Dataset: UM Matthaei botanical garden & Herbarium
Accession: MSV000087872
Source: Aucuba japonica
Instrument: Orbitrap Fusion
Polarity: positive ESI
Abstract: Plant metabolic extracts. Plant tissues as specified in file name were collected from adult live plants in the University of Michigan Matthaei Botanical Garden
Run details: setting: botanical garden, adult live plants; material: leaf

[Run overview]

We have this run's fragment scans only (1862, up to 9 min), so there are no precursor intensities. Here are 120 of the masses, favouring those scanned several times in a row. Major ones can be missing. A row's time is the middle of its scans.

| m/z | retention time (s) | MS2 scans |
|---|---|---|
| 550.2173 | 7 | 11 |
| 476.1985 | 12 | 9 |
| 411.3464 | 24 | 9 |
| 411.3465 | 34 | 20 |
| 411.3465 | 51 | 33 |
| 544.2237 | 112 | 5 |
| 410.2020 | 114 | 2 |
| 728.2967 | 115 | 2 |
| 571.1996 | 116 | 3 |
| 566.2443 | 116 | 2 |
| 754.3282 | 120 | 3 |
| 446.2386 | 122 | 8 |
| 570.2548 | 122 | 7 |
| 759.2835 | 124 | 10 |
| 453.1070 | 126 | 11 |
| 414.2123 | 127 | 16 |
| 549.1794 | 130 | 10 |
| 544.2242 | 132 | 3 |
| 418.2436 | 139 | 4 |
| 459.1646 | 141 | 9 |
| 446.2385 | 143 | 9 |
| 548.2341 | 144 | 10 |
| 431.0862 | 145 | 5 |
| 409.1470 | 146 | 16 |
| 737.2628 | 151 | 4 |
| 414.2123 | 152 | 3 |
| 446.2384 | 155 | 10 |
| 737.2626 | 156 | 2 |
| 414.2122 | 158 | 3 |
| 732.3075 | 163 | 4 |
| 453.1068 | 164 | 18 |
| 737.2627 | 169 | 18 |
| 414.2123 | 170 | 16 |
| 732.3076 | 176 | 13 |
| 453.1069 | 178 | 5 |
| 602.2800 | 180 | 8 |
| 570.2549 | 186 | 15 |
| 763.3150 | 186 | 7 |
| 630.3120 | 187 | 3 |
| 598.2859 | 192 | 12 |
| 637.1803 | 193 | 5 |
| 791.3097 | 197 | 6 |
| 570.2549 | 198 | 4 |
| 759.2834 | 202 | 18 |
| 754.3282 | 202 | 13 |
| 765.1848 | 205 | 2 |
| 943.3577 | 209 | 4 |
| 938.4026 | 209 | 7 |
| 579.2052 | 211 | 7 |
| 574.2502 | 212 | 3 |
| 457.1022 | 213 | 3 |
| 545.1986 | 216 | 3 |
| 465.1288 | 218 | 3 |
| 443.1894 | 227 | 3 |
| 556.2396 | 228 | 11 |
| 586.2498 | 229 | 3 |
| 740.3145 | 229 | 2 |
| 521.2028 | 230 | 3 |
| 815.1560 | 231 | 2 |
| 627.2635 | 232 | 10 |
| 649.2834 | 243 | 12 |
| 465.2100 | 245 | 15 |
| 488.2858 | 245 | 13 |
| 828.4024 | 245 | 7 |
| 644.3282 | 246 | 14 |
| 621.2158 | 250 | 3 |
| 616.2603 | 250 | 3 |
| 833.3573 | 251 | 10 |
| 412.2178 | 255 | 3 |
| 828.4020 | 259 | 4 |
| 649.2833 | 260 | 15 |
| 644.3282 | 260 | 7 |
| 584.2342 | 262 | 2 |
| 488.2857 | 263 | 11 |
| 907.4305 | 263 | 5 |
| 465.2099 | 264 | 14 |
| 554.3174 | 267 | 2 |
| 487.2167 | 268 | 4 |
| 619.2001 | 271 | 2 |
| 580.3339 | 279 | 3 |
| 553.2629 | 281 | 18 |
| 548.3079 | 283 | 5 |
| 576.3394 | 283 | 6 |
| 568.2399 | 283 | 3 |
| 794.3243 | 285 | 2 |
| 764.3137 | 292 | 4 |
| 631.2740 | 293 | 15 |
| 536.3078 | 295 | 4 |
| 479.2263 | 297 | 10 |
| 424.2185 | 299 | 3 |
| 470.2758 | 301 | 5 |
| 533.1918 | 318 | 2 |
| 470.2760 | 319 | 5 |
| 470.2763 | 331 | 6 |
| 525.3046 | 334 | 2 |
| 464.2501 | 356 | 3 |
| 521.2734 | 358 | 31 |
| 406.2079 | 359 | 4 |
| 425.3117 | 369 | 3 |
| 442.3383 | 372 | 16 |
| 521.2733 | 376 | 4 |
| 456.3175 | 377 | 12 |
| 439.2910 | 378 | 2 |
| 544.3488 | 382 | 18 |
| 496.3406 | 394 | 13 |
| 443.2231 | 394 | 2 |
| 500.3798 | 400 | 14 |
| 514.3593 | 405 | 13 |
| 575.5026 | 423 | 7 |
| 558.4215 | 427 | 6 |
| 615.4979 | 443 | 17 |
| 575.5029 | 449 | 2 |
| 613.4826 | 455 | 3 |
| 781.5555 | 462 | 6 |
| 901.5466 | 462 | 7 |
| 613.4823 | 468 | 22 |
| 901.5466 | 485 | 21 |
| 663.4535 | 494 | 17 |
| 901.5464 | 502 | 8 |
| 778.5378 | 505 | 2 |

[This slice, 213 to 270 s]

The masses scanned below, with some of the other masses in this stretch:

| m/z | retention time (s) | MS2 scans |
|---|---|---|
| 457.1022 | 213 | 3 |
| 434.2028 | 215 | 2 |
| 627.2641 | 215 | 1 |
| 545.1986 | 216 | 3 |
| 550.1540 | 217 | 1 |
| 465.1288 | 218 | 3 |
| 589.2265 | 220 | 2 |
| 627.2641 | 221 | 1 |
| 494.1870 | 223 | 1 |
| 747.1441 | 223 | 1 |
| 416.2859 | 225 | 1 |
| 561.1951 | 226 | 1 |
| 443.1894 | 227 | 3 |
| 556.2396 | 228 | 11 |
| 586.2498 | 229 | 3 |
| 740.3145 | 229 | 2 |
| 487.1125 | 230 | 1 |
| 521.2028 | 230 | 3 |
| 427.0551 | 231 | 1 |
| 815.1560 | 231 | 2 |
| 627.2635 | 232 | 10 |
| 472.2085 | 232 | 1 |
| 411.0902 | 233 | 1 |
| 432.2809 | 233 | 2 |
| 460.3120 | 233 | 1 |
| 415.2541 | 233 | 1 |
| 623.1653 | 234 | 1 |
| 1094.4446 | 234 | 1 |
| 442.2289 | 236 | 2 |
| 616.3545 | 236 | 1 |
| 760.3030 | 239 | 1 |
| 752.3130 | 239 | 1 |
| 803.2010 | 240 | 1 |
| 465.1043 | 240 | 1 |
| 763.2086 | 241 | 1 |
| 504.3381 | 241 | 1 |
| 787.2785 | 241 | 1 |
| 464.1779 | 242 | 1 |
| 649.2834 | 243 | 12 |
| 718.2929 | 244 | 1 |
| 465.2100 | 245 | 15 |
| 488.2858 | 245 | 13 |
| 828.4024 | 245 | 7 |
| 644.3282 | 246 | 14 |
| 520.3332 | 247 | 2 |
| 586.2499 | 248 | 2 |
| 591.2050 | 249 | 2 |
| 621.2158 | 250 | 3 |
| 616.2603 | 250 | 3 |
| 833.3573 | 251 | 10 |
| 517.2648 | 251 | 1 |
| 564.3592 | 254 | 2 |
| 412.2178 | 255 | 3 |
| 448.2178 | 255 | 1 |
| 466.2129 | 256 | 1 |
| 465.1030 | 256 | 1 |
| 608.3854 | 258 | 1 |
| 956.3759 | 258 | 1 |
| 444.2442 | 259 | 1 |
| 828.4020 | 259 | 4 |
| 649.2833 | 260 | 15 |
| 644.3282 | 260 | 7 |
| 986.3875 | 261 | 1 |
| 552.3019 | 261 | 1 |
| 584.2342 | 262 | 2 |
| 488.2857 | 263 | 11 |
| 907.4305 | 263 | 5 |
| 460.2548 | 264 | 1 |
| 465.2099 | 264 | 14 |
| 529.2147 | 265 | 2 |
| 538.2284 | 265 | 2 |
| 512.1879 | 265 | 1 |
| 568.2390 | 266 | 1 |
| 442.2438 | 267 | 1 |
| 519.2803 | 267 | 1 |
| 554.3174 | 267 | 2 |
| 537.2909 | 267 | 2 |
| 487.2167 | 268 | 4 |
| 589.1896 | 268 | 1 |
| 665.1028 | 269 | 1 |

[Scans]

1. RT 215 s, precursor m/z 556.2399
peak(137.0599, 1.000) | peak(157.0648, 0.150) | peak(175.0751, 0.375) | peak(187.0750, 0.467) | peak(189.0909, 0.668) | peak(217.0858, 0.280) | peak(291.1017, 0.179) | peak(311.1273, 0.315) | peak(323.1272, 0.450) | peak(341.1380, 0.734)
Level 2: C26H34O12 | [M+NH4]+ | COc1cc(C(O)C2COC(c3ccc(OC4OC(CO)C(O)C(O)C4O)c(OC)c3)C2CO)ccc1O Regioisomers cannot be ruled out by MS2. Belongs to Lignans, neolignans and related compounds / Lignan glycosides.
Peak formulas, by exact mass:
- 137.0599 = C8H9O2+
- 157.0648 = C11H9O+
- 175.0751 = C11H11O2+
- 187.0750 = C12H11O2+
- 189.0909 = C12H13O2+
- 217.0858 = C13H13O3+
- 291.1017 = C19H15O3+

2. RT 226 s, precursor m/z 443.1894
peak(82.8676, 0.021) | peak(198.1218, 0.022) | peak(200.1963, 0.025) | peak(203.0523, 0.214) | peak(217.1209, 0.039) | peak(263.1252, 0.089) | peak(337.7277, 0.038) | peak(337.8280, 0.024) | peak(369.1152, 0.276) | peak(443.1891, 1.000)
Likely formula C19H32O10 ([M+Na]+, ion C19H32NaO10+).
Peak formulas, by exact mass:
- 203.0523 = C6H12NaO6+
- 217.1209 = C12H18NaO2+
- 263.1252 = C13H20NaO4+
- 369.1152 = C15H22NaO9+
- 443.1891 = C19H32NaO10+ precursor
Structure candidates for C19H32O10 [M+Na]+, most likely first:
- CCCCOC1CC2C(O)C=C(CO)C2C(OC2OC(CO)C(O)C(O)C2O)O1: 44%
- not listed: 56%

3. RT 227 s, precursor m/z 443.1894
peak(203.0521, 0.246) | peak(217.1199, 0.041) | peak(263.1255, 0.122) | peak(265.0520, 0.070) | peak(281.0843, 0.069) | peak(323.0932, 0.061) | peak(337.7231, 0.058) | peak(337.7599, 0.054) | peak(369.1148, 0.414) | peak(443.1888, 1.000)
Likely formula C19H32O10 ([M+Na]+, ion C19H32NaO10+).
Peak formulas, by exact mass:
- 203.0521 = C6H12NaO6+
- 217.1199 = C12H18NaO2+
- 263.1255 = C13H20NaO4+
- 265.0520 = C7H14NaO9+
- 281.0843 = C8H18NaO9+
- 369.1148 = C15H22NaO9+
- 443.1888 = C19H32NaO10+ precursor
Structure candidates for C19H32O10 [M+Na]+, most likely first:
- CCCCOC1CC2C(O)C=C(CO)C2C(OC2OC(CO)C(O)C(O)C2O)O1: 44%
- not listed: 56%

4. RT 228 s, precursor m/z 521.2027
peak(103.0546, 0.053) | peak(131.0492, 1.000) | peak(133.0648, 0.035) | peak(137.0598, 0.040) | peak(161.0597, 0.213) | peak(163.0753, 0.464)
Composition C26H33O11+; not identified further.
Peak formulas, by exact mass:
- 103.0546 = C8H7+
- 131.0492 = C9H7O+
- 161.0597 = C10H9O2+
- 163.0753 = C10H11O2+

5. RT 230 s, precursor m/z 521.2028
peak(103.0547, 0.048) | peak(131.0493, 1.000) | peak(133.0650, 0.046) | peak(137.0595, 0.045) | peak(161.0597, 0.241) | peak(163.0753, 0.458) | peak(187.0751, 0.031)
Composition C26H33O11+; not identified further.
Peak formulas, by exact mass:
- 103.0547 = C8H7+
- 131.0493 = C9H7O+
- 133.0650 = C9H9O+
- 137.0595 = C8H9O2+
- 161.0597 = C10H9O2+
- 163.0753 = C10H11O2+

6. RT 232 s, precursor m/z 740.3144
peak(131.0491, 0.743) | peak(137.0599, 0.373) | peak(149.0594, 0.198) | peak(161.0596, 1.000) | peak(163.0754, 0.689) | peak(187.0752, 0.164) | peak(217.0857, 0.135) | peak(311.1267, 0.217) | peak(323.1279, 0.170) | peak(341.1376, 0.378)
Candidate ion formulas, none certain: C35H50NO16+, score 0.54. If right, neutral C35H46O16, [M+NH4]+. Assuming C35H50NO16+: fragment formulas: 341.1376 C20H21O5+, 323.1279 C20H19O4+, 311.1267 C19H19O4+, 217.0857 C13H13O3+, 187.0752 C12H11O2+, 163.0754 C10H11O2+, 161.0596 C10H9O2+, 149.0594 C9H9O2+, 137.0599 C8H9O2+, 131.0491 C9H7O+. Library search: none.

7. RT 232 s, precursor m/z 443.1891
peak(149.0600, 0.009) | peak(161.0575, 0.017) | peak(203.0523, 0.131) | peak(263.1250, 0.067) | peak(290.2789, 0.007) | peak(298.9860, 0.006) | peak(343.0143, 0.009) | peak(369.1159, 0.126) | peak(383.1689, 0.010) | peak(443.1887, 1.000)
Likely formula C19H32O10 ([M+Na]+, ion C19H32NaO10+).
Peak formulas, by exact mass:
- 149.0600 = C9H9O2+
- 161.0575 = C8H10NaO2+
- 203.0523 = C6H12NaO6+
- 263.1250 = C13H20NaO4+
- 369.1159 = C15H22NaO9+
- 383.1689 = C17H28NaO8+
- 443.1887 = C19H32NaO10+ precursor
Structure candidates for C19H32O10 [M+Na]+, most likely first:
- CCCCOC1CC2C(O)C=C(CO)C2C(OC2OC(CO)C(O)C(O)C2O)O1: 44%
- not listed: 56%

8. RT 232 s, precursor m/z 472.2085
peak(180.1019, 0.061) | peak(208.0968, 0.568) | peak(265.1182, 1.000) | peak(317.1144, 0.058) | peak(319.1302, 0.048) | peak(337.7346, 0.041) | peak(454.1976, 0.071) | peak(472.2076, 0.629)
Composition C24H30N3O7+; not identified further.
Peak formulas, by exact mass:
- 180.1019 = C10H14NO2+
- 208.0968 = C11H14NO3+
- 265.1182 = C13H17N2O4+
- 317.1144 = C16H17N2O5+
- 319.1302 = C16H19N2O5+
- 454.1976 = C24H28N3O6+
- 472.2076 = C24H30N3O7+ precursor

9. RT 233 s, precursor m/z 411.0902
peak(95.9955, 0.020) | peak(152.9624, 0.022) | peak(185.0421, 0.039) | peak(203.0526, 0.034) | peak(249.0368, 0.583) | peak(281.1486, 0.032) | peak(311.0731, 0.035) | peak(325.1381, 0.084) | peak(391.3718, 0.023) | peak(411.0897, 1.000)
Composition C16H20NaO11+; not identified further.
Peak formulas, by exact mass:
- 185.0421 = C6H10NaO5+
- 203.0526 = C6H12NaO6+
- 249.0368 = C10H10NaO6+
- 311.0731 = C12H16NaO8+
- 411.0897 = C16H20NaO11+ precursor

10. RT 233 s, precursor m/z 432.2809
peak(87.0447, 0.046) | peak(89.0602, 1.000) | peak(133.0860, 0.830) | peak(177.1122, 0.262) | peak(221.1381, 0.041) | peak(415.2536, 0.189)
[M+NH4]+ of C18H38O10, probably Nonaethylene glycol, OCCOCCOCCOCCOCCOCCOCCOCCOCCO. Likely class: Organooxygen compounds.
Peak formulas, by exact mass:
- 87.0447 = C4H7O2+
- 89.0602 = C4H9O2+ (piece *CCOCCO)
- 133.0860 = C6H13O3+ (piece *CCOCCOCCO)
- 177.1122 = C8H17O4+ (piece *CCOCCOCCOCCO)
- 221.1381 = C10H21O5+ (piece *CCOCCOCCOCCOCCO)
- 415.2536 = C18H39O10+
Structure candidates for C18H38O10 [M+NH4]+, most likely first:
- Nonaethylene glycol, OCCOCCOCCOCCOCCOCCOCCOCCOCCO: 88%
- not listed: 12%

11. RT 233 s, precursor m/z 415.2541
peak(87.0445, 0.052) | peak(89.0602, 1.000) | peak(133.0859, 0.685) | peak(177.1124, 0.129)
Elutes with scan 10, and the two masses fit one molecule, C18H38O10, as [M+NH4]+ there and [M+H]+ here. [M+H]+ of C18H38O10. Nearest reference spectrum Nonaethylene glycol, OCCOCCOCCOCCOCCOCCOCCOCCOCCO; the fit is partial, so an isomer is as likely.
Peak formulas, by exact mass:
- 87.0445 = C4H7O2+
- 89.0602 = C4H9O2+
- 133.0859 = C6H13O3+
- 177.1124 = C8H17O4+

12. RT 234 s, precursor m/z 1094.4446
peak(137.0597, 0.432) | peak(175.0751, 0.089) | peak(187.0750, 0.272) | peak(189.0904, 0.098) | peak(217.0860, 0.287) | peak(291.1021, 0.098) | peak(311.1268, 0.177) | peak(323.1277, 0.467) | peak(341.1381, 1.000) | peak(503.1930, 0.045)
Likely formula C26H34O12 ([2M+NH4]+, ion C52H72NO24+). Another ion of the same compound would help confirm this.
Peak formulas, by exact mass:
- 137.0597 = C8H9O2+
- 175.0751 = C11H11O2+
- 187.0750 = C12H11O2+
- 189.0904 = C12H13O2+
- 217.0860 = C13H13O3+
- 291.1021 = C19H15O3+
- 311.1268 = C19H19O4+
- 323.1277 = C20H19O4+
- 341.1381 = C20H21O5+
- 503.1930 = C26H31O10+

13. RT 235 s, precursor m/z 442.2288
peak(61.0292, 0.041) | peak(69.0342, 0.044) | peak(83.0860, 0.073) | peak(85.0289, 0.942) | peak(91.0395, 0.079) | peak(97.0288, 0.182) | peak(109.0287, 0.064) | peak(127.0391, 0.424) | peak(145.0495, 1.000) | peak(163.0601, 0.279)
Likely formula C18H32O11 ([M+NH4]+, ion C18H36NO11+).
Peak formulas, by exact mass:
- 61.0292 = C2H5O2+
- 69.0342 = C4H5O+
- 83.0860 = C6H11+
- 85.0289 = C4H5O2+
- 91.0395 = C3H7O3+
- 97.0288 = C5H5O2+
- 109.0287 = C6H5O2+
- 127.0391 = C6H7O3+
- 145.0495 = C6H9O4+
- 163.0601 = C6H11O5+

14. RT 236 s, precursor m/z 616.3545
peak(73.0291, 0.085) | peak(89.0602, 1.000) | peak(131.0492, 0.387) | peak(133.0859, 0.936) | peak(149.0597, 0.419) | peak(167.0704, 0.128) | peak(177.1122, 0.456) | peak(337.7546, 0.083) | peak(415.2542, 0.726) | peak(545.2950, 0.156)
Candidate ion formulas, none certain: C27H54NO14+, score 0.62. If right, neutral C27H50O14, [M+NH4]+. Assuming C27H54NO14+: assigned ions: 545.2950 C27H45O11+, 415.2542 C18H39O10+, 177.1122 C8H17O4+, 167.0704 C9H11O3+, 149.0597 C9H9O2+, 133.0859 C6H13O3+, 131.0492 C9H7O+, 89.0602 C4H9O2+, 73.0291 C3H5O2+. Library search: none.

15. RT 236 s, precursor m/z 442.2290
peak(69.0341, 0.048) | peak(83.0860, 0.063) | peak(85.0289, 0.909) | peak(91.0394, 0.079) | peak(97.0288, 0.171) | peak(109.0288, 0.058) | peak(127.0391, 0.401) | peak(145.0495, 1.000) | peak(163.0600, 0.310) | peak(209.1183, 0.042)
Likely formula C18H32O11 ([M+NH4]+, ion C18H36NO11+). Likely class: Fatty Acyls.
Peak formulas, by exact mass:
- 69.0341 = C4H5O+
- 83.0860 = C6H11+
- 85.0289 = C4H5O2+
- 91.0394 = C3H7O3+
- 97.0288 = C5H5O2+
- 109.0288 = C6H5O2+
- 127.0391 = C6H7O3+
- 145.0495 = C6H9O4+
- 163.0600 = C6H11O5+
- 209.1183 = C12H17O3+

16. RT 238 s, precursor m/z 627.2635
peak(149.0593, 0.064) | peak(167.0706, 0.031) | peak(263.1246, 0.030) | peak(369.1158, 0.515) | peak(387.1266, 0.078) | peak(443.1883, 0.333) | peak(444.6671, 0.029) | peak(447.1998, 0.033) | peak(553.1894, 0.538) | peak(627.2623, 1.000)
Candidate ion formulas, none certain: C28H44NaO14+, score 0.27. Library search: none.

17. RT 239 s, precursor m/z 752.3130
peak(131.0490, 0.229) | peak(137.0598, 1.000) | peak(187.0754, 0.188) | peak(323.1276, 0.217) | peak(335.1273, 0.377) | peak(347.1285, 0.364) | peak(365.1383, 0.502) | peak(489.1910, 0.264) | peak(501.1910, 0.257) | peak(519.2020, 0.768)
Likely formula C36H46O16 ([M+NH4]+, ion C36H50NO16+). Likely class: Lignan glycosides.
Peak formulas, by exact mass:
- 131.0490 = C9H7O+
- 137.0598 = C8H9O2+
- 187.0754 = C12H11O2+
- 323.1276 = C20H19O4+
- 335.1273 = C21H19O4+
- 347.1285 = C22H19O4+
- 365.1383 = C22H21O5+

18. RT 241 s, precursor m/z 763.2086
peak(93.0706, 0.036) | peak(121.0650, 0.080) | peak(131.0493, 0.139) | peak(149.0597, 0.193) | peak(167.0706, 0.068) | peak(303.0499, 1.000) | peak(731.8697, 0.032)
Composition C33H40NaO19+; not identified further. This scan alone may not settle the call.
Peak formulas, by exact mass:
- 121.0650 = C8H9O+
- 131.0493 = C9H7O+
- 149.0597 = C9H9O2+
- 167.0706 = C9H11O3+
- 303.0499 = C15H11O7+

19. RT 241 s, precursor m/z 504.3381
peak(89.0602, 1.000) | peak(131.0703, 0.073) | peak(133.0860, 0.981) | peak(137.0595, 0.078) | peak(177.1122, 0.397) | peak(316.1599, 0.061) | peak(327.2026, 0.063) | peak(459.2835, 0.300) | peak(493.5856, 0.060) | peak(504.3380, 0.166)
Tentatively CCOCCOCCOCCOCCOCCOCCOCCOCCOCCOCCO (C22H46O11, [M+NH4]+). Likely class: Organooxygen compounds.
Peak formulas, by exact mass:
- 89.0602 = C4H9O2+
- 131.0703 = C6H11O3+
- 133.0860 = C6H13O3+
- 137.0595 = C8H9O2+
- 177.1122 = C8H17O4+
- 316.1599 = C11H26NO9+
- 327.2026 = C14H31O8+
- 504.3380 = C22H50NO11+ precursor
Structure candidates for C22H46O11 [M+NH4]+, most likely first:
- CCOCCOCCOCCOCCOCCOCCOCCOCCOCCOCCO: 63%
- OCCOCCOCCOCCOCCCCOCCOCCOCCOCCOCCO: 3%
- not listed: 34%

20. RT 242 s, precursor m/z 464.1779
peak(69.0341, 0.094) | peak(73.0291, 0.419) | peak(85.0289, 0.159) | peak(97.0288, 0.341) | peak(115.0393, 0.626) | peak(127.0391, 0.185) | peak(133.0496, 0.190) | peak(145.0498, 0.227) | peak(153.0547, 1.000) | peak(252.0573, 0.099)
[M+NH4]+ of Gaultherin (C19H26O12); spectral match. COC(=O)c1ccccc1OC1OC(COC2OCC(O)C(O)C2O)C(O)C(O)C1O Regioisomers cannot be ruled out by MS2. Belongs to Organooxygen compounds.
Peak formulas, by exact mass:
- 69.0341 = C4H5O+
- 73.0291 = C3H5O2+
- 85.0289 = C4H5O2+
- 97.0288 = C5H5O2+
- 115.0393 = C5H7O3+
- 127.0391 = C6H7O3+
- 133.0496 = C5H9O4+
- 145.0498 = C6H9O4+
- 153.0547 = C8H9O3+

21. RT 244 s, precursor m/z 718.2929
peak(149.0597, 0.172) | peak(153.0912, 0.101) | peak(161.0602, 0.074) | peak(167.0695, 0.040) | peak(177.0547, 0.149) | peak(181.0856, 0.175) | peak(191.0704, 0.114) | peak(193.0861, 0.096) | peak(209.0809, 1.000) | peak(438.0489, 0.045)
Likely formula C32H44O17 ([M+NH4]+, ion C32H48NO17+).
Peak formulas, by exact mass:
- 149.0597 = C9H9O2+
- 153.0912 = C9H13O2+
- 161.0602 = C10H9O2+
- 177.0547 = C10H9O3+
- 181.0856 = C10H13O3+
- 191.0704 = C11H11O3+
- 193.0861 = C11H13O3+
- 209.0809 = C11H13O4+

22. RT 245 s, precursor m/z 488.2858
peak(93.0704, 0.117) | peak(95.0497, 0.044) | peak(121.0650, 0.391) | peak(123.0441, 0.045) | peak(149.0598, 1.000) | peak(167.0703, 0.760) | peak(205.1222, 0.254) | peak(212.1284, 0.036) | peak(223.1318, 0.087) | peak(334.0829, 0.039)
Likely formula C24H38O9 ([M+NH4]+, ion C24H42NO9+).
Peak formulas, by exact mass:
- 93.0704 = C7H9+
- 95.0497 = C6H7O+
- 121.0650 = C8H9O+
- 123.0441 = C7H7O2+
- 149.0598 = C9H9O2+
- 167.0703 = C9H11O3+
- 205.1222 = C13H17O2+

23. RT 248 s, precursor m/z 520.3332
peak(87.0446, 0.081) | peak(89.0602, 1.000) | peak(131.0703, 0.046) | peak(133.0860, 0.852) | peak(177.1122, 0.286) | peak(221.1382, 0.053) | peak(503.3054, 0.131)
[M+NH4]+ of undecaethylene glycol (C22H46O12); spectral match. OCCOCCOCCOCCOCCOCCOCCOCCOCCOCCOCCO.
Peak formulas, by exact mass:
- 87.0446 = C4H7O2+
- 89.0602 = C4H9O2+ (piece *CCOCCO)
- 131.0703 = C6H11O3+
- 133.0860 = C6H13O3+ (piece *CCOCCOCCO)
- 177.1122 = C8H17O4+ (piece *CCOCCOCCOCCO)
- 221.1382 = C10H21O5+ (piece *CCOCCOCCOCCOCCO)
- 503.3054 = C22H47O12+

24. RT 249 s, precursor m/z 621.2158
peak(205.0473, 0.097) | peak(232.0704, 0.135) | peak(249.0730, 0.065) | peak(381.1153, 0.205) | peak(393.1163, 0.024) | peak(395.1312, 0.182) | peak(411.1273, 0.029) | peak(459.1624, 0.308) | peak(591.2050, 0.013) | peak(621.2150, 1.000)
Likely formula C28H38O14 ([M+Na]+, ion C28H38NaO14+). Likely class: Lignan glycosides.
Peak formulas, by exact mass:
- 205.0473 = C9H10NaO4+
- 232.0704 = C11H13NaO4+•
- 249.0730 = C11H14NaO5+
- 381.1153 = C16H22NaO9+
- 393.1163 = C17H22NaO9+
- 395.1312 = C17H24NaO9+
- 459.1624 = C22H28NaO9+
- 591.2050 = C27H36NaO13+
- 621.2150 = C28H38NaO14+ precursor
Structure candidates for C28H38O14 [M+Na]+, most likely first:
- COc1cc(C=CCO)cc(OC)c1OC(CO)C(O)c1cc(OC)c(OC2OC(CO)C(O)C(O)C2O)c(OC)c1: 44%
- COc1cc(C(O)C(COC2OC(CO)C(O)C(O)C2O)Oc2c(OC)cc(CC=CO)cc2OC)cc(OC)c1O: 4%
- COc1cc(OC(CO)C(O)c2cc(OC)c(OC3OC(CO)C(O)C(O)C3O)c(OC)c2)c(OC)cc1C=CCO: 4%
- not listed: 48%

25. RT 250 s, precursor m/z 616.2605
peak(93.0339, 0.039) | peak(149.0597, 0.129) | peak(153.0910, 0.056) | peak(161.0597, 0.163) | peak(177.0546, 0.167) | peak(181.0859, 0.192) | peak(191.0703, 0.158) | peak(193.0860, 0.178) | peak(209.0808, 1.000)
Elutes with scan 24, and the two masses fit one molecule, C28H38O14, as [M+Na]+ there and [M+NH4]+ here. Tentatively COc1cc(C=CCO)cc(OC)c1OC(CO)C(O)c1cc(OC)c(OC2OC(CO)C(O)C(O)C2O)c(OC)c1 or a related isomer (C28H38O14, [M+NH4]+). Likely class: Lignan glycosides.
Peak formulas, by exact mass:
- 149.0597 = C9H9O2+
- 153.0910 = C9H13O2+
- 161.0597 = C10H9O2+
- 177.0546 = C10H9O3+
- 181.0859 = C10H13O3+
- 191.0703 = C11H11O3+
- 193.0860 = C11H13O3+
- 209.0808 = C11H13O4+
Structure candidates for C28H38O14 [M+NH4]+, most likely first:
- COc1cc(C=CCO)cc(OC)c1OC(CO)C(O)c1cc(OC)c(OC2OC(CO)C(O)C(O)C2O)c(OC)c1: 11%
- COc1cc(C(O)C(COC2OC(CO)C(O)C(O)C2O)Oc2c(OC)cc(C=CCO)cc2OC)cc(OC)c1O: 9%
- COc1cc(C(O)C(CO)Oc2c(OC)cc(C=CCOC3OC(CO)C(O)C(O)C3O)cc2OC)cc(OC)c1O: 4%
- COc1cc(C(O)C(COC2C(O)OC(CO)C(O)C2O)Oc2c(OC)cc(C=CCO)cc2OC)cc(OC)c1O: 3%
- not listed: 73%

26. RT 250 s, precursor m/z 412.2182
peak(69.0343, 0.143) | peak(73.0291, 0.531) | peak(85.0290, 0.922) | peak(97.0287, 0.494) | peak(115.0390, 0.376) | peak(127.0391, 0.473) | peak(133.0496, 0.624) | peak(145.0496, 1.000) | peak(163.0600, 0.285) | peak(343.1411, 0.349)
[M+NH4]+ of 3-Hexenylvicianoside (C17H30O10); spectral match. CCC=CCCOC1OC(COC2OCC(O)C(O)C2O)C(O)C(O)C1O No standard was run, so an isomer is possible.
Peak formulas, by exact mass:
- 69.0343 = C4H5O+
- 73.0291 = C3H5O2+
- 85.0290 = C4H5O2+
- 97.0287 = C5H5O2+
- 115.0390 = C5H7O3+
- 127.0391 = C6H7O3+
- 133.0496 = C5H9O4+
- 145.0496 = C6H9O4+
- 163.0600 = C6H11O5+

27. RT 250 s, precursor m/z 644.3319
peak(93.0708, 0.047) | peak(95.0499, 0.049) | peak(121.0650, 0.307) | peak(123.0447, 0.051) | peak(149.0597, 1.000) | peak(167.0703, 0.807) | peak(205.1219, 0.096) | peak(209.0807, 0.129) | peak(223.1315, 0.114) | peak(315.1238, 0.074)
Ion formula probably C31H50NO13+.
Peak formulas, by exact mass:
- 93.0708 = C7H9+
- 95.0499 = C6H7O+
- 121.0650 = C8H9O+
- 123.0447 = C7H7O2+
- 149.0597 = C9H9O2+
- 167.0703 = C9H11O3+
- 205.1219 = C13H17O2+
- 209.0807 = C11H13O4+
- 315.1238 = C18H19O5+

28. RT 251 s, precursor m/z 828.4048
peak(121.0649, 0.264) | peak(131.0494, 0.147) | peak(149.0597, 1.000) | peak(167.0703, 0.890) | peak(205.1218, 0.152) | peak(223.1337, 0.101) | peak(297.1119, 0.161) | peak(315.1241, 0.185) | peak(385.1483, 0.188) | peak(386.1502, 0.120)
Small ions: 121.0649 C8H9O+. Formula: undetermined. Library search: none.

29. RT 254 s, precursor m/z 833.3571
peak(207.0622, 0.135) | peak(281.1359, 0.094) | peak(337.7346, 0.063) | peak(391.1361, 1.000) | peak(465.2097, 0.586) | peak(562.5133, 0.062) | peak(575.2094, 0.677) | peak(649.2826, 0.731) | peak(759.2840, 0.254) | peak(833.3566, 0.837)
Ion formula probably C40H58NaO17+.
Peak formulas, by exact mass:
- 207.0622 = C9H12NaO4+
- 281.1359 = C13H22NaO5+
- 391.1361 = C18H24NaO8+
- 465.2097 = C22H34NaO9+
- 575.2094 = C27H36NaO12+
- 649.2826 = C31H46NaO13+
- 759.2840 = C36H48NaO16+
- 833.3566 = C40H58NaO17+ precursor

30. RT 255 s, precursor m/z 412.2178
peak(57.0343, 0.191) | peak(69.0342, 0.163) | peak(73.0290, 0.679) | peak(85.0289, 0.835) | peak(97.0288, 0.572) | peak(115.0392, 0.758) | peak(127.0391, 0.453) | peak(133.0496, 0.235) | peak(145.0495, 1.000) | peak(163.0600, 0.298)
Level 2: 3-Hexenylvicianoside | C17H30O10 | [M+NH4]+ | C1(OCC2OC(OCCC=CCC)C(O)C(O)C2O)OCC(O)C(O)C1O Isomers are not excluded. Compound class: Lipids and lipid-like molecules / Fatty Acyls.
Peak formulas, by exact mass:
- 57.0343 = C3H5O+
- 69.0342 = C4H5O+
- 73.0290 = C3H5O2+
- 85.0289 = C4H5O2+
- 97.0288 = C5H5O2+
- 115.0392 = C5H7O3+
- 127.0391 = C6H7O3+
- 133.0496 = C5H9O4+
- 145.0495 = C6H9O4+
- 163.0600 = C6H11O5+

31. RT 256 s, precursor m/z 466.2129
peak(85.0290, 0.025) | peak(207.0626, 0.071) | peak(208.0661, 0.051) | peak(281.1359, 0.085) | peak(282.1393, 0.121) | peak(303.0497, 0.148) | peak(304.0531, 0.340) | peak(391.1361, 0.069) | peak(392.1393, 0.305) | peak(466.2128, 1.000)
Ion formula probably C22H34NaO9+. The selected precursor is its M+1 isotope peak.

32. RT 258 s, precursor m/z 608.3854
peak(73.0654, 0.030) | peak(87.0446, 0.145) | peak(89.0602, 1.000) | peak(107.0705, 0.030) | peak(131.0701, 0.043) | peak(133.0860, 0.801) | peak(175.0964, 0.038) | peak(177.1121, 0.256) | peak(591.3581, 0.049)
Tentative: HO-PEG13-OH (C26H54O14, [M+NH4]+), O(CCOCCOCCO)CCOCCOCCOCCOCCOCCOCCOCCOCCOCCO, or a close isomer.
Peak formulas, by exact mass:
- 73.0654 = C4H9O+
- 87.0446 = C4H7O2+
- 89.0602 = C4H9O2+
- 133.0860 = C6H13O3+
- 177.1121 = C8H17O4+

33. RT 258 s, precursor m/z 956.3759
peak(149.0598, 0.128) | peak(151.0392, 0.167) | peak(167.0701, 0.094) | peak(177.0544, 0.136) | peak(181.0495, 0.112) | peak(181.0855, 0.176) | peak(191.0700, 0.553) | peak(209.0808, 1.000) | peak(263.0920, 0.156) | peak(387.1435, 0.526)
Likely formula C44H58O22 ([M+NH4]+, ion C44H62NO22+). Likely class: Lignan glycosides.
Peak formulas, by exact mass:
- 149.0598 = C9H9O2+
- 151.0392 = C8H7O3+
- 167.0701 = C9H11O3+
- 177.0544 = C10H9O3+
- 181.0495 = C9H9O4+
- 181.0855 = C10H13O3+
- 191.0700 = C11H11O3+
- 209.0808 = C11H13O4+
- 263.0920 = C14H15O5+
- 387.1435 = C21H23O7+

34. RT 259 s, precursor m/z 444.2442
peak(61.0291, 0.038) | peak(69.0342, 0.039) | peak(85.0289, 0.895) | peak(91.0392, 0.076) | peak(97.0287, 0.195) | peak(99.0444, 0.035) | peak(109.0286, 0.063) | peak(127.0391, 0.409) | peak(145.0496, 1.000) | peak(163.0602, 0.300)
Likely formula C18H34O11 ([M+NH4]+, ion C18H38NO11+). Likely class: Fatty Acyls.
Peak formulas, by exact mass:
- 85.0289 = C4H5O2+
- 91.0392 = C3H7O3+
- 97.0287 = C5H5O2+
- 109.0286 = C6H5O2+
- 127.0391 = C6H7O3+
- 145.0496 = C6H9O4+
- 163.0602 = C6H11O5+
Structure candidates for C18H34O11 [M+NH4]+, most likely first:
- CCCCCCOC1OC(CO)C(OC2OC(CO)C(O)C(O)C2O)C(O)C1O: 25%
- CCCCCCOC1OC(COC2OC(CO)C(O)C(O)C2O)C(O)C(O)C1O: 4%
- not listed: 71%

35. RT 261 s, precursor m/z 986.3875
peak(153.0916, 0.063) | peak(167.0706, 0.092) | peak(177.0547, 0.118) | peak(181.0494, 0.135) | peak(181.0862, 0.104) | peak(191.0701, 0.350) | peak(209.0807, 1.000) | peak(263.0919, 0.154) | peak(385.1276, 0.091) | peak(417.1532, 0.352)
Likely formula C45H60O23 ([M+NH4]+, ion C45H64NO23+).
Peak formulas, by exact mass:
- 153.0916 = C9H13O2+
- 167.0706 = C9H11O3+
- 177.0547 = C10H9O3+
- 181.0494 = C9H9O4+
- 181.0862 = C10H13O3+
- 191.0701 = C11H11O3+
- 209.0807 = C11H13O4+
- 263.0919 = C14H15O5+
- 385.1276 = C21H21O7+
- 417.1532 = C22H25O8+

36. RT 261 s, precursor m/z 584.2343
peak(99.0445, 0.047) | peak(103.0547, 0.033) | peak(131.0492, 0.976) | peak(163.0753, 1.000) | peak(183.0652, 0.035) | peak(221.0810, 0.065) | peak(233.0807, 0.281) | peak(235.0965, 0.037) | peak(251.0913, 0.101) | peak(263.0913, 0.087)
Level 3: related to the [M+NH4]+ ion of 8-Hydroxypinoresinol 4'-glucoside, COc1cc(C2OCC3C(c4ccc(OC5OC(CO)C(O)C(O)C5O)c(OC)c4)OCC23O)ccc1O, with +CH2O (+30.0106 Da). So [M+NH4]+ of C27H34O13.
Peak formulas, by exact mass:
- 103.0547 = C8H7+
- 131.0492 = C9H7O+
- 163.0753 = C10H11O2+
- 183.0652 = C9H11O4+
- 221.0810 = C12H13O4+
- 233.0807 = C13H13O4+
- 235.0965 = C13H15O4+
- 251.0913 = C13H15O5+
- 263.0913 = C14H15O5+

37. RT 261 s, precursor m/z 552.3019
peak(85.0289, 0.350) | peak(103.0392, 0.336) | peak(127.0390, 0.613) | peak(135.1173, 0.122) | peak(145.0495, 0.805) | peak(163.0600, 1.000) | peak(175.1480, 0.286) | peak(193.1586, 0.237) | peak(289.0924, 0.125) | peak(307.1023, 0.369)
Likely formula C25H42O12 ([M+NH4]+, ion C25H46NO12+).
Peak formulas, by exact mass:
- 85.0289 = C4H5O2+
- 103.0392 = C4H7O3+
- 127.0390 = C6H7O3+
- 135.1173 = C10H15+
- 145.0495 = C6H9O4+
- 163.0600 = C6H11O5+
- 175.1480 = C13H19+
- 193.1586 = C13H21O+
- 289.0924 = C12H17O8+
- 307.1023 = C12H19O9+

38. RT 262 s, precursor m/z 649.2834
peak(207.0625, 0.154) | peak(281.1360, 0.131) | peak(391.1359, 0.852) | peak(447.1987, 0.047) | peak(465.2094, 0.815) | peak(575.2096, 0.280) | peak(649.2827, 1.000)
Likely formula C31H46O13 ([M+Na]+, ion C31H46NaO13+).
Peak formulas, by exact mass:
- 207.0625 = C9H12NaO4+
- 281.1360 = C13H22NaO5+
- 391.1359 = C18H24NaO8+
- 447.1987 = C22H32NaO8+
- 465.2094 = C22H34NaO9+
- 575.2096 = C27H36NaO12+
- 649.2827 = C31H46NaO13+ precursor

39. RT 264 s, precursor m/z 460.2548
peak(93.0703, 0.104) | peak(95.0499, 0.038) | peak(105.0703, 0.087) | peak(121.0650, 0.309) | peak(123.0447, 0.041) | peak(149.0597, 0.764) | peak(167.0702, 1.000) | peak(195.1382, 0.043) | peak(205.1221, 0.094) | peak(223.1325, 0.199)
Ion formula probably C22H38NO9+. This scan alone may not settle the call.
Peak formulas, by exact mass:
- 93.0703 = C7H9+
- 105.0703 = C8H9+
- 121.0650 = C8H9O+
- 123.0447 = C7H7O2+
- 149.0597 = C9H9O2+
- 167.0702 = C9H11O3+
- 195.1382 = C12H19O2+
- 205.1221 = C13H17O2+
- 223.1325 = C13H19O3+

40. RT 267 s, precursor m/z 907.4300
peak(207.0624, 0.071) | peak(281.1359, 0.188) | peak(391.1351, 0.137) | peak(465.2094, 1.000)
Ion formula probably C44H68NaO18+.
Peak formulas, by exact mass:
- 207.0624 = C9H12NaO4+
- 281.1359 = C13H22NaO5+
- 391.1351 = C18H24NaO8+
- 465.2094 = C22H34NaO9+

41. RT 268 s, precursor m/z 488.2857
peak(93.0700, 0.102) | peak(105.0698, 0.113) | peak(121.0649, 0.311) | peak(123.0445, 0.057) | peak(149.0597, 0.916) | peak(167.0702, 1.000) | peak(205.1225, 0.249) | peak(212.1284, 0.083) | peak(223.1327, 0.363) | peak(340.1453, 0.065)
Likely formula C24H38O9 ([M+NH4]+, ion C24H42NO9+).
Peak formulas, by exact mass:
- 93.0700 = C7H9+
- 105.0698 = C8H9+
- 121.0649 = C8H9O+
- 123.0445 = C7H7O2+
- 149.0597 = C9H9O2+
- 167.0702 = C9H11O3+
- 205.1225 = C13H17O2+
- 212.1284 = C11H18NO3+
- 223.1327 = C13H19O3+

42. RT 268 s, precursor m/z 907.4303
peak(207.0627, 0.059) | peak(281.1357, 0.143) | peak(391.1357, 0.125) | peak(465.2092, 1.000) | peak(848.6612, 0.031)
Ion formula probably C44H68NaO18+.
Peak formulas, by exact mass:
- 207.0627 = C9H12NaO4+
- 281.1357 = C13H22NaO5+
- 391.1357 = C18H24NaO8+
- 465.2092 = C22H34NaO9+

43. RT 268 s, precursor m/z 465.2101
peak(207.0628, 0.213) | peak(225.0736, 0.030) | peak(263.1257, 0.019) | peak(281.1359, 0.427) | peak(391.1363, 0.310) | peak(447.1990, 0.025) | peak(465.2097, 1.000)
Likely formula C22H34O9 ([M+Na]+, ion C22H34NaO9+).
Peak formulas, by exact mass:
- 207.0628 = C9H12NaO4+
- 225.0736 = C9H14NaO5+
- 263.1257 = C13H20NaO4+
- 281.1359 = C13H22NaO5+
- 391.1363 = C18H24NaO8+
- 447.1990 = C22H32NaO8+
- 465.2097 = C22H34NaO9+ precursor

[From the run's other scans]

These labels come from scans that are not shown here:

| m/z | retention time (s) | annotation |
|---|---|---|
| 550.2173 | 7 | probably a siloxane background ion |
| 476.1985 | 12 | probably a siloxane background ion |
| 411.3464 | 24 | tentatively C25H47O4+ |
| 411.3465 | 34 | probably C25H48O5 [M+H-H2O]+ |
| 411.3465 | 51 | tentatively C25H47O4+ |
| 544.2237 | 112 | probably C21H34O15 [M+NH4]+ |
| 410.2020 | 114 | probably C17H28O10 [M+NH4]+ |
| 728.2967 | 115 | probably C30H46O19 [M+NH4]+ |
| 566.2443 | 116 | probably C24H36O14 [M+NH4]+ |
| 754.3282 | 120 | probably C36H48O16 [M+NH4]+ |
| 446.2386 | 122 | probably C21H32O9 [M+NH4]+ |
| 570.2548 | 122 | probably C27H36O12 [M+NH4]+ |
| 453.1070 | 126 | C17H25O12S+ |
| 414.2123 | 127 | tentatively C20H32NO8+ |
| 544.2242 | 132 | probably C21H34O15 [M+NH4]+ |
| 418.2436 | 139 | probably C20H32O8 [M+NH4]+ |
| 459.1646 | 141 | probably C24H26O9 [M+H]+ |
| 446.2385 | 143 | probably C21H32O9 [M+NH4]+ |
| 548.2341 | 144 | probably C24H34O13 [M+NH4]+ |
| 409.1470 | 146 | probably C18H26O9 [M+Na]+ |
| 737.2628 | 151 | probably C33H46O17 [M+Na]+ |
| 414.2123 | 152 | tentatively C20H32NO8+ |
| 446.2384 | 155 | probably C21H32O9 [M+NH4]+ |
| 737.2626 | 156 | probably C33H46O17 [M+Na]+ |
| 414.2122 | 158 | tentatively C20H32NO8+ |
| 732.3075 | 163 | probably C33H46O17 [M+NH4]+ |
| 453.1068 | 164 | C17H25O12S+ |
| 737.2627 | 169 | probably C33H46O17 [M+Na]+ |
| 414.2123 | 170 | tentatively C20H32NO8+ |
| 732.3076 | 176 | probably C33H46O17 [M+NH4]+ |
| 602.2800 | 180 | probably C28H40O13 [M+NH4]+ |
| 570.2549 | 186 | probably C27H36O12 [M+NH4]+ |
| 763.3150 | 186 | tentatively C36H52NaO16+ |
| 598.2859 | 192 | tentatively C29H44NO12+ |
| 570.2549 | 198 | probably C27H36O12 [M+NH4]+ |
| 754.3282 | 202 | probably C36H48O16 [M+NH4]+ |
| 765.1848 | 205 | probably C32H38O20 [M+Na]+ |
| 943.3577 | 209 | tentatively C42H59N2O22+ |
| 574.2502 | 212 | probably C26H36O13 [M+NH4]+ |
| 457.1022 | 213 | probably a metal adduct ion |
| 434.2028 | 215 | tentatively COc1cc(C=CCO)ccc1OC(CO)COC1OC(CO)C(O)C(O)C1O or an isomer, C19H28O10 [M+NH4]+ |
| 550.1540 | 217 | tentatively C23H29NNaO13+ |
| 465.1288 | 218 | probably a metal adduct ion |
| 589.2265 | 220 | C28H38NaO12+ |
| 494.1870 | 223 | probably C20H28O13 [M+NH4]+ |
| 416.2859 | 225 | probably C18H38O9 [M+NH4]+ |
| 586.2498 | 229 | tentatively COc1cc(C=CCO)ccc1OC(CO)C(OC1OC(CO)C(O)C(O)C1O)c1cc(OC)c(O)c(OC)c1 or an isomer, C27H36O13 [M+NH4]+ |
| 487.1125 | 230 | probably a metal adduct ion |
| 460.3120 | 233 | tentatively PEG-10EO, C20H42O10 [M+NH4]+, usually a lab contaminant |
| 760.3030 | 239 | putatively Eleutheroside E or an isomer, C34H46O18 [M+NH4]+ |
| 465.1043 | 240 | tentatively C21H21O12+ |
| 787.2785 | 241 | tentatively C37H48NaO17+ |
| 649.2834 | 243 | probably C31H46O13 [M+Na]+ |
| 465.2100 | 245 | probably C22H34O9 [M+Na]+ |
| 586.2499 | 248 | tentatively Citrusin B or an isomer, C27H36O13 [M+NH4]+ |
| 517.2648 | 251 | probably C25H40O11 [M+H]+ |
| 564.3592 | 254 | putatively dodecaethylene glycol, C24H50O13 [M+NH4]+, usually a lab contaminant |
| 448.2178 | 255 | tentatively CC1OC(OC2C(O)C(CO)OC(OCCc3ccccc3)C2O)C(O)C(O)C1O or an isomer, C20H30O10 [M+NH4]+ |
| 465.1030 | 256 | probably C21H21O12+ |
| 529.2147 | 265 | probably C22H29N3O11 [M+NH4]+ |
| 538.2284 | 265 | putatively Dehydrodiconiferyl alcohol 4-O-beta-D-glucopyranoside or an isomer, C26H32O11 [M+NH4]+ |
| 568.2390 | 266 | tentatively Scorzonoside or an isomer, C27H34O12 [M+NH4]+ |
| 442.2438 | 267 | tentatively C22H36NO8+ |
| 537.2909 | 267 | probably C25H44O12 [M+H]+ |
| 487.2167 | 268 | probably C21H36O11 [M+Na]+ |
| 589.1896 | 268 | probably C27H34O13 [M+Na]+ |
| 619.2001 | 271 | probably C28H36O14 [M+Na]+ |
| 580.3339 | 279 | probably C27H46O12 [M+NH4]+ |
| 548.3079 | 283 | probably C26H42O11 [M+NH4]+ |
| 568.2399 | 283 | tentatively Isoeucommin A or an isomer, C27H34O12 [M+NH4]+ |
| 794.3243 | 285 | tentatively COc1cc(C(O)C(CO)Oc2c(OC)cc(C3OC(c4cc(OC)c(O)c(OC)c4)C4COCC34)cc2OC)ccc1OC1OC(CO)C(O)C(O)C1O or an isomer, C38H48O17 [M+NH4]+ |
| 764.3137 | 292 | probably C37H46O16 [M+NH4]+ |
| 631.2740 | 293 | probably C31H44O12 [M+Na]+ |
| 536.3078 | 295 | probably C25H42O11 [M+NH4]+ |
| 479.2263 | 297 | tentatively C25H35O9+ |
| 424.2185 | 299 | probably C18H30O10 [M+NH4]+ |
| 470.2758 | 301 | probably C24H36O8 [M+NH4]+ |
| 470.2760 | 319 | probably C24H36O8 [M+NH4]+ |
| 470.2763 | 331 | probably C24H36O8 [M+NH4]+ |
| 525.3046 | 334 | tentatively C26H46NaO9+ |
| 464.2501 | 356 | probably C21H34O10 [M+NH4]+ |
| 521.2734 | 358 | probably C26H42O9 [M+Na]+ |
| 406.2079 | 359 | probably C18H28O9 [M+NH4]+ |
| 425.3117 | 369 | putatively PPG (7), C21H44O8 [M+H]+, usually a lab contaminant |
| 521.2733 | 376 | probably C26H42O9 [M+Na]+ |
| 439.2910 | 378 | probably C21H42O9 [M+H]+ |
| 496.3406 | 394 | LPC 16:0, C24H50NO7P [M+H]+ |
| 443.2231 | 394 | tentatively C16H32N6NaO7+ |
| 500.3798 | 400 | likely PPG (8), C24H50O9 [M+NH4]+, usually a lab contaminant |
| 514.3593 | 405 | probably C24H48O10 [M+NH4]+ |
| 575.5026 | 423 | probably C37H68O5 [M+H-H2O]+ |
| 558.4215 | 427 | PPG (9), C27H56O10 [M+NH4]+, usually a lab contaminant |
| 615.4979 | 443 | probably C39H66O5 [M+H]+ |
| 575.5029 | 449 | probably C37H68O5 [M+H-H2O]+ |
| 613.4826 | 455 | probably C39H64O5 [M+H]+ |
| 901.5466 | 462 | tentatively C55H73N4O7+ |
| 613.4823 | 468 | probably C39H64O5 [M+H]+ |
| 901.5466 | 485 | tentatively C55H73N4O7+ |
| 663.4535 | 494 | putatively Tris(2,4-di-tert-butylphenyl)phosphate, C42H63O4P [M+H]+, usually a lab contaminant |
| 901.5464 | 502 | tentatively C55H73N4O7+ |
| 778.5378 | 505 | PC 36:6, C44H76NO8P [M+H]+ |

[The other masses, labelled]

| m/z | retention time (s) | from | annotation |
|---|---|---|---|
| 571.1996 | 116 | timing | probably [M+Na]+ of the molecule that gives 566.2443 (C24H36O14) |
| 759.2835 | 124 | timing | probably [M+Na]+ of the molecule that gives 754.3282 (C36H48O16) |
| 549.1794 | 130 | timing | probably [M+Na]+ of the molecule that gives 544.2242 (C21H34O15) |
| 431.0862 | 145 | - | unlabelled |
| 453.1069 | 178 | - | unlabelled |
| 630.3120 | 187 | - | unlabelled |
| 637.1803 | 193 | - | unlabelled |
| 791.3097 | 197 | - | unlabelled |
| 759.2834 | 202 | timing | probably [M+Na]+ of the molecule that gives 754.3282 (C36H48O16) |
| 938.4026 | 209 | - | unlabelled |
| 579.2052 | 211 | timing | probably [M+Na]+ of the molecule that gives 574.2502 (C26H36O13) |
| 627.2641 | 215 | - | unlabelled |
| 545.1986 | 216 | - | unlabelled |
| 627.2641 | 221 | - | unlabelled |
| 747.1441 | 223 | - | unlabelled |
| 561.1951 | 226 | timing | probably [M+Na]+ of the molecule that gives 556.2396 (C26H34O12) |
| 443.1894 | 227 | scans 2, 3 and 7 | probably C19H32O10 [M+Na]+ |
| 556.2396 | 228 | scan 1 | putatively COc1cc(C(O)C2COC(c3ccc(OC4OC(CO)C(O)C(O)C4O)c(OC)c3)C2CO)ccc1O or an isomer, C26H34O12 [M+NH4]+ |
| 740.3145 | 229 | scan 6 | unlabelled |
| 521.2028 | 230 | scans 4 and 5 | C26H33O11+ |
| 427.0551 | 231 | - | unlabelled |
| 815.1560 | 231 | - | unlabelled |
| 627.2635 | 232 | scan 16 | unlabelled |
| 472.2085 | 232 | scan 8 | C24H30N3O7+ |
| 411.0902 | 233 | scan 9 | C16H20NaO11+ |
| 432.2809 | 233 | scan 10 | likely Nonaethylene glycol, C18H38O10 [M+NH4]+, usually a lab contaminant |
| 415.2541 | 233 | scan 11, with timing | probably [M+H]+ of the molecule that gives 432.2809 (likely Nonaethylene glycol), usually a lab contaminant |
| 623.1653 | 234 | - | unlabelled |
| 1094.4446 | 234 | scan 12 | probably C26H34O12 [2M+NH4]+ |
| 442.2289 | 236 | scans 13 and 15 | probably C18H32O11 [M+NH4]+ |
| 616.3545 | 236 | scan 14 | unlabelled |
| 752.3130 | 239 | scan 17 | probably C36H46O16 [M+NH4]+ |
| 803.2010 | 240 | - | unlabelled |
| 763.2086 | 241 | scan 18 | probably C33H40NaO19+ |
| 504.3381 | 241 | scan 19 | tentatively CCOCCOCCOCCOCCOCCOCCOCCOCCOCCOCCO, C22H46O11 [M+NH4]+, usually a lab contaminant |
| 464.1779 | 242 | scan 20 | putatively Gaultherin or an isomer, C19H26O12 [M+NH4]+ |
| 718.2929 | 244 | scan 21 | probably C32H44O17 [M+NH4]+ |
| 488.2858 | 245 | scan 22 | probably C24H38O9 [M+NH4]+ |
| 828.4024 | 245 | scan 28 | unlabelled |
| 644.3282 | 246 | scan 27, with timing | probably [M+NH4]+ of the molecule that gives 649.2834 (C31H46O13) |
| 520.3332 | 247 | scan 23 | putatively undecaethylene glycol, C22H46O12 [M+NH4]+, usually a lab contaminant |
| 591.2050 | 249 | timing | probably [M+Na]+ of the molecule that gives 586.2499 (tentatively Citrusin B or an isomer) |
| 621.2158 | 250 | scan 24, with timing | probably [M+Na]+ of the molecule that gives 616.2603 (C28H38O14) |
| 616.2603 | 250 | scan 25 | tentatively COc1cc(C=CCO)cc(OC)c1OC(CO)C(O)c1cc(OC)c(OC2OC(CO)C(O)C(O)C2O)c(OC)c1 or an isomer, C28H38O14 [M+NH4]+ |
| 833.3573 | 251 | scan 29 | tentatively C40H58NaO17+ |
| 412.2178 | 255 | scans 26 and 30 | putatively 3-Hexenylvicianoside or an isomer, C17H30O10 [M+NH4]+ |
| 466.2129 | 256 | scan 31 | perhaps an isotope peak of C22H34NaO9+ |
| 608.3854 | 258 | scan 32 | tentatively HO-PEG13-OH or an isomer, C26H54O14 [M+NH4]+, usually a lab contaminant |
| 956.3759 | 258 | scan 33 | probably C44H58O22 [M+NH4]+ |
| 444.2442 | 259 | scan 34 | probably C18H34O11 [M+NH4]+ |
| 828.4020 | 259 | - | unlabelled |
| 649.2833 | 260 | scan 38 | probably C31H46O13 [M+Na]+ |
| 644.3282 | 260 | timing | probably [M+NH4]+ of the molecule that gives 649.2833 (C31H46O13) |
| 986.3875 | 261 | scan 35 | probably C45H60O23 [M+NH4]+ |
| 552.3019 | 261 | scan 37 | probably C25H42O12 [M+NH4]+ |
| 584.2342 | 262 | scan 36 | probably C27H34O13 [M+NH4]+ |
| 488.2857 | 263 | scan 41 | probably C24H38O9 [M+NH4]+ |
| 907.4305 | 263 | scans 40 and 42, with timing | probably [2M+Na]+ of the molecule that gives 465.2099 (C22H34O9) |
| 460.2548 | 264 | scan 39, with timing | probably [M+NH4]+ of the molecule that gives 465.2099 (C22H34O9) |
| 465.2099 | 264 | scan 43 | probably C22H34O9 [M+Na]+ |
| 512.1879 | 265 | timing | probably [M+H]+ of the molecule that gives 529.2147 (C22H29N3O11) |
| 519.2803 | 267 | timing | probably [M+H-H2O]+ of the molecule that gives 537.2909 (C25H44O12) |
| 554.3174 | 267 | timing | probably [M+NH4]+ of the molecule that gives 537.2909 (C25H44O12) |
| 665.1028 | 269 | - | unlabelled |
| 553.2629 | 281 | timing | probably [M+Na]+ of the molecule that gives 548.3079 (C26H42O11) |
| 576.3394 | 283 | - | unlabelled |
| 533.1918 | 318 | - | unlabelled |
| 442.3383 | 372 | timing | probably [M+NH4]+ of the molecule that gives 425.3117 (putatively PPG (7)), usually a lab contaminant |
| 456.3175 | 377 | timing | probably [M+NH4]+ of the molecule that gives 439.2910 (C21H42O9) |
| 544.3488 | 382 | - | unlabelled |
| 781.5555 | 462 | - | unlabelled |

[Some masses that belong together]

- At 116 s, 2 masses probably come from one molecule, C24H36O14: 566.2443 [M+NH4]+ and 571.1996 [M+Na]+.
- At 120 s, 2 masses probably come from one molecule, C36H48O16: 754.3282 [M+NH4]+ and 759.2835 [M+Na]+.
- At 132 s, 2 masses probably come from one molecule, C21H34O15: 544.2242 [M+NH4]+ and 549.1794 [M+Na]+.
- At 202 s, 2 masses probably come from one molecule, C36H48O16: 754.3282 [M+NH4]+ and 759.2834 [M+Na]+.
- At 212 s, 2 masses probably come from one molecule, C26H36O13: 574.2502 [M+NH4]+ and 579.2052 [M+Na]+.
- At 228 s, 2 masses probably come from one molecule, putatively COc1cc(C(O)C2COC(c3ccc(OC4OC(CO)C(O)C(O)C4O)c(OC)c3)C2CO)ccc1O or an isomer (C26H34O12): 556.2396 [M+NH4]+ and 561.1951 [M+Na]+.
- At 233 s, 2 masses probably come from one molecule, likely Nonaethylene glycol (C18H38O10), usually a lab contaminant: 432.2809 [M+NH4]+ and 415.2541 [M+H]+.
- At 243 s, 2 masses probably come from one molecule, C31H46O13: 649.2834 [M+Na]+ and 644.3282 [M+NH4]+.
- At 248 s, 2 masses probably come from one molecule, tentatively Citrusin B or an isomer (C27H36O13): 586.2499 [M+NH4]+ and 591.2050 [M+Na]+.
- At 250 s, 2 masses probably come from one molecule, tentatively COc1cc(C=CCO)cc(OC)c1OC(CO)C(O)c1cc(OC)c(OC2OC(CO)C(O)C(O)C2O)c(OC)c1 or an isomer (C28H38O14): 616.2603 [M+NH4]+ and 621.2158 [M+Na]+.
- At 260 s, 2 masses probably come from one molecule, C31H46O13: 649.2833 [M+Na]+ and 644.3282 [M+NH4]+.
- At 264 s, 3 masses probably come from one molecule, C22H34O9: 465.2099 [M+Na]+, 460.2548 [M+NH4]+ and 907.4305 [2M+Na]+.
- At 265 s, 2 masses probably come from one molecule, C22H29N3O11: 529.2147 [M+NH4]+ and 512.1879 [M+H]+.
- At 267 s, 3 masses probably come from one molecule, C25H44O12: 537.2909 [M+H]+, 554.3174 [M+NH4]+ and 519.2803 [M+H-H2O]+.
- At 283 s, 2 masses probably come from one molecule, C26H42O11: 548.3079 [M+NH4]+ and 553.2629 [M+Na]+.
- At 369 s, 2 masses probably come from one molecule, putatively PPG (7) (C21H44O8), usually a lab contaminant: 425.3117 [M+H]+ and 442.3383 [M+NH4]+.
- At 378 s, 2 masses probably come from one molecule, C21H42O9: 439.2910 [M+H]+ and 456.3175 [M+NH4]+.